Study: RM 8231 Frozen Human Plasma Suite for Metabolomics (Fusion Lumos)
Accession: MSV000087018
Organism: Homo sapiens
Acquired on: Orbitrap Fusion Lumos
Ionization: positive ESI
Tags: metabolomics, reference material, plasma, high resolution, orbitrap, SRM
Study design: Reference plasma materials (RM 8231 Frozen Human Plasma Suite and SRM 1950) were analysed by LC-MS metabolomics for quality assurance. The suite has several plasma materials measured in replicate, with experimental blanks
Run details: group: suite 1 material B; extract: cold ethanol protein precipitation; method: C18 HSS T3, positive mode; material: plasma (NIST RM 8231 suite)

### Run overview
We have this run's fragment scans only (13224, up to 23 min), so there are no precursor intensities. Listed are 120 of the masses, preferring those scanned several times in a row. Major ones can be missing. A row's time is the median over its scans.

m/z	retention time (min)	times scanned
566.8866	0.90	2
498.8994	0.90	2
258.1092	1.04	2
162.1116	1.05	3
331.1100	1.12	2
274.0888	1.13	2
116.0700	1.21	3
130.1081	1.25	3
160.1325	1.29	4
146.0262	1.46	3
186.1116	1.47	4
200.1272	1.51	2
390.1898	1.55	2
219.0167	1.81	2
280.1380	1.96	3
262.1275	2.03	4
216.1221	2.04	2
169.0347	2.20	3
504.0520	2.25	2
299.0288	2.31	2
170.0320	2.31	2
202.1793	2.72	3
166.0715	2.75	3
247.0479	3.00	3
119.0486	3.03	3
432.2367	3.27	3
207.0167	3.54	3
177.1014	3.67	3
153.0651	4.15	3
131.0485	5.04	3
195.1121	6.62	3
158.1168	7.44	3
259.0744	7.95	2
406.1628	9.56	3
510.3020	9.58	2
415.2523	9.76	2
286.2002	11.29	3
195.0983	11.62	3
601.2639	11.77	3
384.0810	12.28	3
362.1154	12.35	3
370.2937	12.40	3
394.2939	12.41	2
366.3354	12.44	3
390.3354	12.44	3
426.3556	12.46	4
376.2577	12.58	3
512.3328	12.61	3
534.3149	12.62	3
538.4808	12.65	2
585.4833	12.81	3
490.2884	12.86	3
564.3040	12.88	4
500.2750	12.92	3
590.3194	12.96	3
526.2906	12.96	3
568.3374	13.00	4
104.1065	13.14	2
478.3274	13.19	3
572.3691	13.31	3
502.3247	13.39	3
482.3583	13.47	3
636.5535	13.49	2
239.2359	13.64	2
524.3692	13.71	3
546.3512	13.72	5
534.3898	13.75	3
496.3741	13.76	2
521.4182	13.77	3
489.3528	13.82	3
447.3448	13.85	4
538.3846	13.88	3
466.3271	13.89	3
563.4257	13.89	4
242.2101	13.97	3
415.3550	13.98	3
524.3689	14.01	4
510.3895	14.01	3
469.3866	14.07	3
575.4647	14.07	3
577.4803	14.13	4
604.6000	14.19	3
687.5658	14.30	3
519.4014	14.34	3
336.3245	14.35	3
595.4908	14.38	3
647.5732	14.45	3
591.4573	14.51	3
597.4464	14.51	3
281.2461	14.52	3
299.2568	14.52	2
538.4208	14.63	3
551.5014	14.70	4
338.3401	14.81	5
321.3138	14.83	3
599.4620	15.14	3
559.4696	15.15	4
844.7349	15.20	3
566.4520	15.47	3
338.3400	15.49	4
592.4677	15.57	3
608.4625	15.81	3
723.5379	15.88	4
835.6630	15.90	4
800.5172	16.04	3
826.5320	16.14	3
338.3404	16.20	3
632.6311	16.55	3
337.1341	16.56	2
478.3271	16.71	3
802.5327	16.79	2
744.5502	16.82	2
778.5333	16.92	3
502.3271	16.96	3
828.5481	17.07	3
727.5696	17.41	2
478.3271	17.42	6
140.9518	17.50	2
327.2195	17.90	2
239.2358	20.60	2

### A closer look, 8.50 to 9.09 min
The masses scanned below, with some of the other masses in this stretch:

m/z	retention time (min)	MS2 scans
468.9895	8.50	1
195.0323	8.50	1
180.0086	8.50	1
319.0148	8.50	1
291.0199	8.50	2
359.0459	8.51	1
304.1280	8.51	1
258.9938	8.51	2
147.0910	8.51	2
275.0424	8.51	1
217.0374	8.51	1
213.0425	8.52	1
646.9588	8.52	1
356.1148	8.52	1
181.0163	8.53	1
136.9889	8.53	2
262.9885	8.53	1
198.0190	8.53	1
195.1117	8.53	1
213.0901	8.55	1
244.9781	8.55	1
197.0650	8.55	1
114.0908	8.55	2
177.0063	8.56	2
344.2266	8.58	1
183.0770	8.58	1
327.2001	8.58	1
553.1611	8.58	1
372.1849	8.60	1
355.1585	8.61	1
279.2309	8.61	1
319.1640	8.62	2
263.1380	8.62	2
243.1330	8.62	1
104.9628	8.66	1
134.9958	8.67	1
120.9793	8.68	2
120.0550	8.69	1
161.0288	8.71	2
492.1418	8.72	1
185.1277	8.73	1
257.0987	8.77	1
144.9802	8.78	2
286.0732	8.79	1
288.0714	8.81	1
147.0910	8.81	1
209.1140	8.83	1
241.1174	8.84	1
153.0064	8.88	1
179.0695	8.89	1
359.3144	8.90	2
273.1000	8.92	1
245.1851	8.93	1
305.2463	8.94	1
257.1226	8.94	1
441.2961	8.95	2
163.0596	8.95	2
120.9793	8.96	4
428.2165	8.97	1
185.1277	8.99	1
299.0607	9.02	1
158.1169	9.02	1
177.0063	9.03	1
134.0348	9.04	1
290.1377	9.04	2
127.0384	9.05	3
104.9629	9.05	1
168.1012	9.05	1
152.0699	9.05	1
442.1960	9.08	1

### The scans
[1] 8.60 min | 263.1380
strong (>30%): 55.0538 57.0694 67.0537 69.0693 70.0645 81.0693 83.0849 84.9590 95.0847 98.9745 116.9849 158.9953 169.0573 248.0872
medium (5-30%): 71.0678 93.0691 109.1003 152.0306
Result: Best ion formula, uncertain: C14H19N2O3+. The call may need more than this one scan.
Peaks: m/z 109.1003 C8H13+; m/z 95.0847 C7H11+; m/z 93.0691 C7H9+; m/z 83.0849 C6H11+; m/z 81.0693 C6H9+; m/z 70.0645 C4H8N+; m/z 69.0693 C5H9+; m/z 67.0537 C5H7+; m/z 57.0694 C4H9+; m/z 55.0538 C4H7+

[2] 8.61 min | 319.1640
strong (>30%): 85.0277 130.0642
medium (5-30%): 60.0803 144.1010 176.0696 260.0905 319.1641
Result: Tentatively C[N+](C)(C)CC(CC(=O)[O-])OC(=O)Cc1c[nH]c2ccccc12 (C17H22N2O4, [M+H]+). Likely class: Indoles and derivatives.
Structure candidates for C17H22N2O4 [M+H]+, most likely first: C[N+](C)(C)CC(CC(=O)[O-])OC(=O)Cc1c[nH]c2ccccc12, p=0.62; not listed, p=0.38
Peaks: m/z 319.1641 C17H23N2O4+ (precursor); m/z 260.0905 C14H14NO4+ (loss of C3H9N); m/z 176.0696 C10H10NO2+; m/z 144.1010 C7H14NO2+; m/z 130.0642 C9H8N+; m/z 85.0277 C4H5O2+; m/z 60.0803 C3H10N+

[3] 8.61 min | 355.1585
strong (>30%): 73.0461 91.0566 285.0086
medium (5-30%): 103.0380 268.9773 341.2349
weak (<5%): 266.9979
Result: Likely siloxane background ion.

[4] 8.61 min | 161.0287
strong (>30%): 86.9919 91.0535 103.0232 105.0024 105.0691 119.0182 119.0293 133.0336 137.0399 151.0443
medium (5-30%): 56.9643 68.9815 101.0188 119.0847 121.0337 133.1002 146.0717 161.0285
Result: Losses from the precursor: CO to 133.0336, C2H2O to 119.0182. Formula: undetermined. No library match.

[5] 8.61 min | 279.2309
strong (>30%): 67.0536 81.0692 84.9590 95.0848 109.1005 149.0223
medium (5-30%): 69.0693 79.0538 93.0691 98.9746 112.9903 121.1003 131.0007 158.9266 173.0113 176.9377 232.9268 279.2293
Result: Best ion formula, uncertain: C18H31O2+. Much of the strong signal is not assigned to this ion.

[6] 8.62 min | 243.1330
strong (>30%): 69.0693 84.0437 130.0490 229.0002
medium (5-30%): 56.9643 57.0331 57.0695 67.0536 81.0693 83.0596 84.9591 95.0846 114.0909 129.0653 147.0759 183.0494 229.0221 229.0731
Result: Likely formula C11H18N2O4 ([M+H]+, ion C11H19N2O4+). Likely class: Carboxylic acids and derivatives.
Peaks: m/z 147.0759 C5H11N2O3+ (loss of C6H8O); m/z 130.0490 C5H8NO3+; m/z 129.0653 C5H9N2O2+; m/z 114.0909 C6H12NO+; m/z 95.0846 C7H11+; m/z 84.0437 C4H6NO+; m/z 83.0596 C4H7N2+; m/z 81.0693 C6H9+; m/z 69.0693 C5H9+; m/z 67.0536 C5H7+; m/z 57.0695 C4H9+; m/z 57.0331 C3H5O+

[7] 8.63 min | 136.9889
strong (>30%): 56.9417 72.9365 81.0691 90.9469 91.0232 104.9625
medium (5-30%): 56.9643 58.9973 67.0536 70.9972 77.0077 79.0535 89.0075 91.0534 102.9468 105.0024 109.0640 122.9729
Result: Reads as iron adduct ion (FeC2H9O3+).

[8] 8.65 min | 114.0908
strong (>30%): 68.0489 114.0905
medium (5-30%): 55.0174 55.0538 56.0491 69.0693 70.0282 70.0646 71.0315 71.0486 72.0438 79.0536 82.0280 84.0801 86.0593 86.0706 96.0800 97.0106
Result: Likely formula C6H11NO ([M+H]+, ion C6H12NO+).
Structure candidates for C6H11NO [M+H]+, most likely first: Caprolactam, OC1=NCCCCC1, p=0.33; 2-imino-4-methylpentanal, CC(C)CC(=N)C=O, p=0.05; 2-iminohexanal, CCCCC(=N)C=O, p=0.05; not listed, p=0.57
Peaks: m/z 114.0905 C6H12NO+ (precursor); m/z 96.0800 C6H10N+ (loss of H2O); m/z 86.0593 C4H8NO+ (loss of C2H4); m/z 84.0801 C5H10N+ (loss of CH2O); m/z 79.0536 C6H7+ (loss of H2O + NH3); m/z 72.0438 C3H6NO+ (loss of C3H6); m/z 71.0486 C4H7O+ (loss of C2H5N); m/z 70.0646 C4H8N+ (loss of C2H4O); m/z 70.0282 C3H4NO+ (loss of C3H8); m/z 69.0693 C5H9+ (loss of CH3NO); m/z 68.0489 C4H6N+ (loss of C2H6O); m/z 56.0491 C3H6N+ (loss of C3H6O); m/z 55.0538 C4H7+ (loss of C2H5NO); m/z 55.0174 C3H3O+ (loss of C3H9N)

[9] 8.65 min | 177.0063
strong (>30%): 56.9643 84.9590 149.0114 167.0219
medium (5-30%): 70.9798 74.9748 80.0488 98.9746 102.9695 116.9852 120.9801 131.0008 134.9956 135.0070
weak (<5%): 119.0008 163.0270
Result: Reads as calcium adduct ion (CaC4H9O5+).

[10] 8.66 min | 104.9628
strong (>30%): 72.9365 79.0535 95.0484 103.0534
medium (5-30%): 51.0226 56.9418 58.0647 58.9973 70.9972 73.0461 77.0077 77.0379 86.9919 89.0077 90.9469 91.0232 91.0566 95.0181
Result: Losses from the precursor: CH4O to 72.9365. Formula: undetermined. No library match.

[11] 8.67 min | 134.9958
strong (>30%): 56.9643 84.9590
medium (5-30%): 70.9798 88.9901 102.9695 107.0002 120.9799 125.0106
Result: Reads as calcium adduct ion (CaC2H7O4+).

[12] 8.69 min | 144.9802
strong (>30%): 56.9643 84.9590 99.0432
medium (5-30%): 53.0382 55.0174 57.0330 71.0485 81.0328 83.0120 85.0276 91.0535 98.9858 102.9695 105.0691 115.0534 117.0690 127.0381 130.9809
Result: Losses from the precursor: C2H2O to 102.9695, C2H4O2 to 84.9590. Low-mass fragments fit 83.0120 C4H3O2+. Formula: undetermined. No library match.

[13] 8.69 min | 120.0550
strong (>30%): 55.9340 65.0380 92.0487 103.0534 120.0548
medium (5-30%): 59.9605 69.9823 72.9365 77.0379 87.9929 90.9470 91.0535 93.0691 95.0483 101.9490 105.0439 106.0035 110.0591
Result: Composition C6H6N3+; not identified further.

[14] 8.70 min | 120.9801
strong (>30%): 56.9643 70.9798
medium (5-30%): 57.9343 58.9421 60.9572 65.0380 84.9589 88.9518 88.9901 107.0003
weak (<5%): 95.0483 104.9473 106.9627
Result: Likely inorganic or metal-containing ion.

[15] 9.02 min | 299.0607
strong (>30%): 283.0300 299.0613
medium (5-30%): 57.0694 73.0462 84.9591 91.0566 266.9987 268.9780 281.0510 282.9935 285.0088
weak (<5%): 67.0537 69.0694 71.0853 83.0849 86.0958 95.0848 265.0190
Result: Low-mass fragments fit 95.0848 C7H11+, 86.0958 C5H12N+, 83.0849 C6H11+, 71.0853 C5H11+, 69.0694 C5H9+, 67.0537 C5H7+, 57.0694 C4H9+. Formula: undetermined. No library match.

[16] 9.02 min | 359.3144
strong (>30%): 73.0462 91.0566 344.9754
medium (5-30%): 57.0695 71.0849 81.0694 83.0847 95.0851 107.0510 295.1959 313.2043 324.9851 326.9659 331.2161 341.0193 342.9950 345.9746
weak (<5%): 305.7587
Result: Composition C21H43O4+; not identified further. Much of the strong signal is not assigned to this ion.

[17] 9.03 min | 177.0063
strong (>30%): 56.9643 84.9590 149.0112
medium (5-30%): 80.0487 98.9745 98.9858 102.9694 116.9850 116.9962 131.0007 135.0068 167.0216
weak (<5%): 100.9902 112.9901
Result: Reads as calcium adduct ion (CaC4H9O5+).

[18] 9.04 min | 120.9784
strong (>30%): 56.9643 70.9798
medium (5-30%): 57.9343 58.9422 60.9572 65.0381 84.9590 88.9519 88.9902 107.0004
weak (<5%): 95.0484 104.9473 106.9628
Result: Losses from the precursor: CH4O to 88.9519, C2H4O2 to 60.9572. Formula: undetermined. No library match.

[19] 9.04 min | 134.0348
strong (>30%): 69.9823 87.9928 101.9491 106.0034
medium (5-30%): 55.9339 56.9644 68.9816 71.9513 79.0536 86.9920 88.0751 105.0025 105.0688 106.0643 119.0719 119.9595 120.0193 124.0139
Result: Losses from the precursor: C2H4 to 106.0034, C2H6O to 87.9928. Low-mass fragments fit 79.0536 C6H7+. Formula: undetermined. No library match.

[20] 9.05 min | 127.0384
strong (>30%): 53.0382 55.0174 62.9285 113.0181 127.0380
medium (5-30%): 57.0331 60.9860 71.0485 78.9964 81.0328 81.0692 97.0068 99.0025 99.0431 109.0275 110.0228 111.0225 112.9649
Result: Best ion formula, uncertain: C6H7O3+.

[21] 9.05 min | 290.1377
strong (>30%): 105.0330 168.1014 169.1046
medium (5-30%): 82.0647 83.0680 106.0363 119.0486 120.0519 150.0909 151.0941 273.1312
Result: Composition C16H20NO4+; not identified further. Likely class: Benzene and substituted derivatives.
Peaks: m/z 168.1014 C9H14NO2+; m/z 150.0909 C9H12NO+; m/z 119.0486 C8H7O+; m/z 105.0330 C7H5O+; m/z 82.0647 C5H8N+

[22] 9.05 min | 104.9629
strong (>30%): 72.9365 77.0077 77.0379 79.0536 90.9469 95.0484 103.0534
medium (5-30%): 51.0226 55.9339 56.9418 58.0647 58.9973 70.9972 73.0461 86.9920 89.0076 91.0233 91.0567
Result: Losses from the precursor: CH4O to 72.9365. Formula: undetermined. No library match.

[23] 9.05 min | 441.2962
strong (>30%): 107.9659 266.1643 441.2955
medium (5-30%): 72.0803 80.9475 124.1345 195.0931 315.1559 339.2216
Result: Best ion formula, uncertain: C26H42NaO4+. This scan alone may not settle the call.

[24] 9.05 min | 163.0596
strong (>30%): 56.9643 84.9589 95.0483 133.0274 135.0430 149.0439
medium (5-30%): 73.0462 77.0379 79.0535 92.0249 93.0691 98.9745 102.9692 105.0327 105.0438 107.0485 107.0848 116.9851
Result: Best ion formula, uncertain: C6H11O5+. Much of the strong signal is not assigned to this ion.

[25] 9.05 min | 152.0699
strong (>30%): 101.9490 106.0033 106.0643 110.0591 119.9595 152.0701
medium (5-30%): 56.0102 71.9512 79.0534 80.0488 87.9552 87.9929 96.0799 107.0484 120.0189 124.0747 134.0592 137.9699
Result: Losses from the precursor: H2O to 134.0592, CO to 124.0747, C2H2O to 110.0591, CH2O2 to 106.0643. Low-mass fragments fit 124.0747 C7H10NO+, 110.0591 C6H8NO+, 107.0484 C7H7O+, 106.0643 C7H8N+, 96.0799 C6H10N+, 80.0488 C5H6N+, 79.0534 C6H7+. Formula: undetermined. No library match.

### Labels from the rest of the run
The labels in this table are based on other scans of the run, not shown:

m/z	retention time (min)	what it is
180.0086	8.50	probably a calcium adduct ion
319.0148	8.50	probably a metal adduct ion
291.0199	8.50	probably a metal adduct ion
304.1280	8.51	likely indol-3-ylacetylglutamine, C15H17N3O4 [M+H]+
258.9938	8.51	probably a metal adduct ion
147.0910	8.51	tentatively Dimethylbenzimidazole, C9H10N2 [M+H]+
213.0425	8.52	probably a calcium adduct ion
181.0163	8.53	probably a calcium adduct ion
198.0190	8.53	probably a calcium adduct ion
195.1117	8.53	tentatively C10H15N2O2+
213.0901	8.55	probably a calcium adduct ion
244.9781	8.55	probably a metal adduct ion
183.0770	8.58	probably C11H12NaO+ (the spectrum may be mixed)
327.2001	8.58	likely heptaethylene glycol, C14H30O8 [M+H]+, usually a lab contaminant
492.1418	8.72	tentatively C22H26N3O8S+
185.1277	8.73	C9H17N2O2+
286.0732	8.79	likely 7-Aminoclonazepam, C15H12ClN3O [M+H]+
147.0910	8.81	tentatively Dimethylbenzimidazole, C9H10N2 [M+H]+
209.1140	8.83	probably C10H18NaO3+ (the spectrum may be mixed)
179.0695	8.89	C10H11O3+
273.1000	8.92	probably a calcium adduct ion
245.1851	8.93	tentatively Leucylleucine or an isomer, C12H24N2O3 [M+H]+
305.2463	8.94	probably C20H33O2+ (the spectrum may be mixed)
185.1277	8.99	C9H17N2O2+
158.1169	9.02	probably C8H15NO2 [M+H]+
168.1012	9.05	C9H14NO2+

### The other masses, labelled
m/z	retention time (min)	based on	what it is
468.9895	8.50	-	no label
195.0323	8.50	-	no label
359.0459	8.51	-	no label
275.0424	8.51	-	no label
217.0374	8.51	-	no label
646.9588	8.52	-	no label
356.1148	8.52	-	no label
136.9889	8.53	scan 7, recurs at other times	probably an iron adduct ion (perhaps background, or a peak's tail)
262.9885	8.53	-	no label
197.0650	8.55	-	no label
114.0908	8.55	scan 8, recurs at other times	probably C6H11NO [M+H]+ (perhaps background, or a peak's tail)
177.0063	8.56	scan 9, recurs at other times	probably a calcium adduct ion (perhaps background, or a peak's tail)
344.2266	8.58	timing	probably [M+NH4]+ of the molecule that gives 327.2001 (likely heptaethylene glycol), usually a lab contaminant
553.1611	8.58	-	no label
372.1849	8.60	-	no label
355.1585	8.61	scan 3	probably a siloxane background ion
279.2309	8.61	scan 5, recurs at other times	tentatively C18H31O2+ (the spectrum may be mixed) (perhaps background, or a peak's tail)
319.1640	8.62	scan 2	tentatively C[N+](C)(C)CC(CC(=O)[O-])OC(=O)Cc1c[nH]c2ccccc12, C17H22N2O4 [M+H]+
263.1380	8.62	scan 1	tentatively C14H19N2O3+
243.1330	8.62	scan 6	probably C11H18N2O4 [M+H]+
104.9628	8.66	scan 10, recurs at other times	no label (perhaps background, or a peak's tail)
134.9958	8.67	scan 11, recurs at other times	probably a calcium adduct ion (perhaps background, or a peak's tail)
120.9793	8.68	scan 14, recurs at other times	probably an inorganic or metal-containing ion (perhaps background, or a peak's tail)
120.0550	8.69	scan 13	probably C6H6N3+
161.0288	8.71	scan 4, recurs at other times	no label (perhaps background, or a peak's tail)
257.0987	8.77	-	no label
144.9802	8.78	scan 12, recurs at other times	no label (perhaps background, or a peak's tail)
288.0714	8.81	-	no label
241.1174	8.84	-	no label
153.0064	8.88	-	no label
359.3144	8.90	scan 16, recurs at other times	probably C21H43O4+ (the spectrum may be mixed) (perhaps background, or a peak's tail)
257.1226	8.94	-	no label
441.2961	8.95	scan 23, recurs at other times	tentatively C26H42NaO4+ (perhaps background, or a peak's tail)
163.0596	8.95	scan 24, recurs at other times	tentatively C6H11O5+ (the spectrum may be mixed) (perhaps background, or a peak's tail)
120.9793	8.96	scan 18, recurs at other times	no label (perhaps background, or a peak's tail)
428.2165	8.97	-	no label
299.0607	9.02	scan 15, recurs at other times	no label (perhaps background, or a peak's tail)
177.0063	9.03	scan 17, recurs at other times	probably a calcium adduct ion (perhaps background, or a peak's tail)
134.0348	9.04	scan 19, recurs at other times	no label (perhaps background, or a peak's tail)
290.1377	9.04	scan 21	C16H20NO4+
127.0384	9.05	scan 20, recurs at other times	tentatively C6H7O3+ (perhaps background, or a peak's tail)
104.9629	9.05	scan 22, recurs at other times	no label (perhaps background, or a peak's tail)
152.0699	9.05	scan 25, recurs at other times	no label (perhaps background, or a peak's tail)
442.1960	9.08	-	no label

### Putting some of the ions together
- At 8.58 min, 2 masses probably come from one molecule, likely heptaethylene glycol (C14H30O8), usually a lab contaminant: 327.2001 [M+H]+ and 344.2266 [M+NH4]+.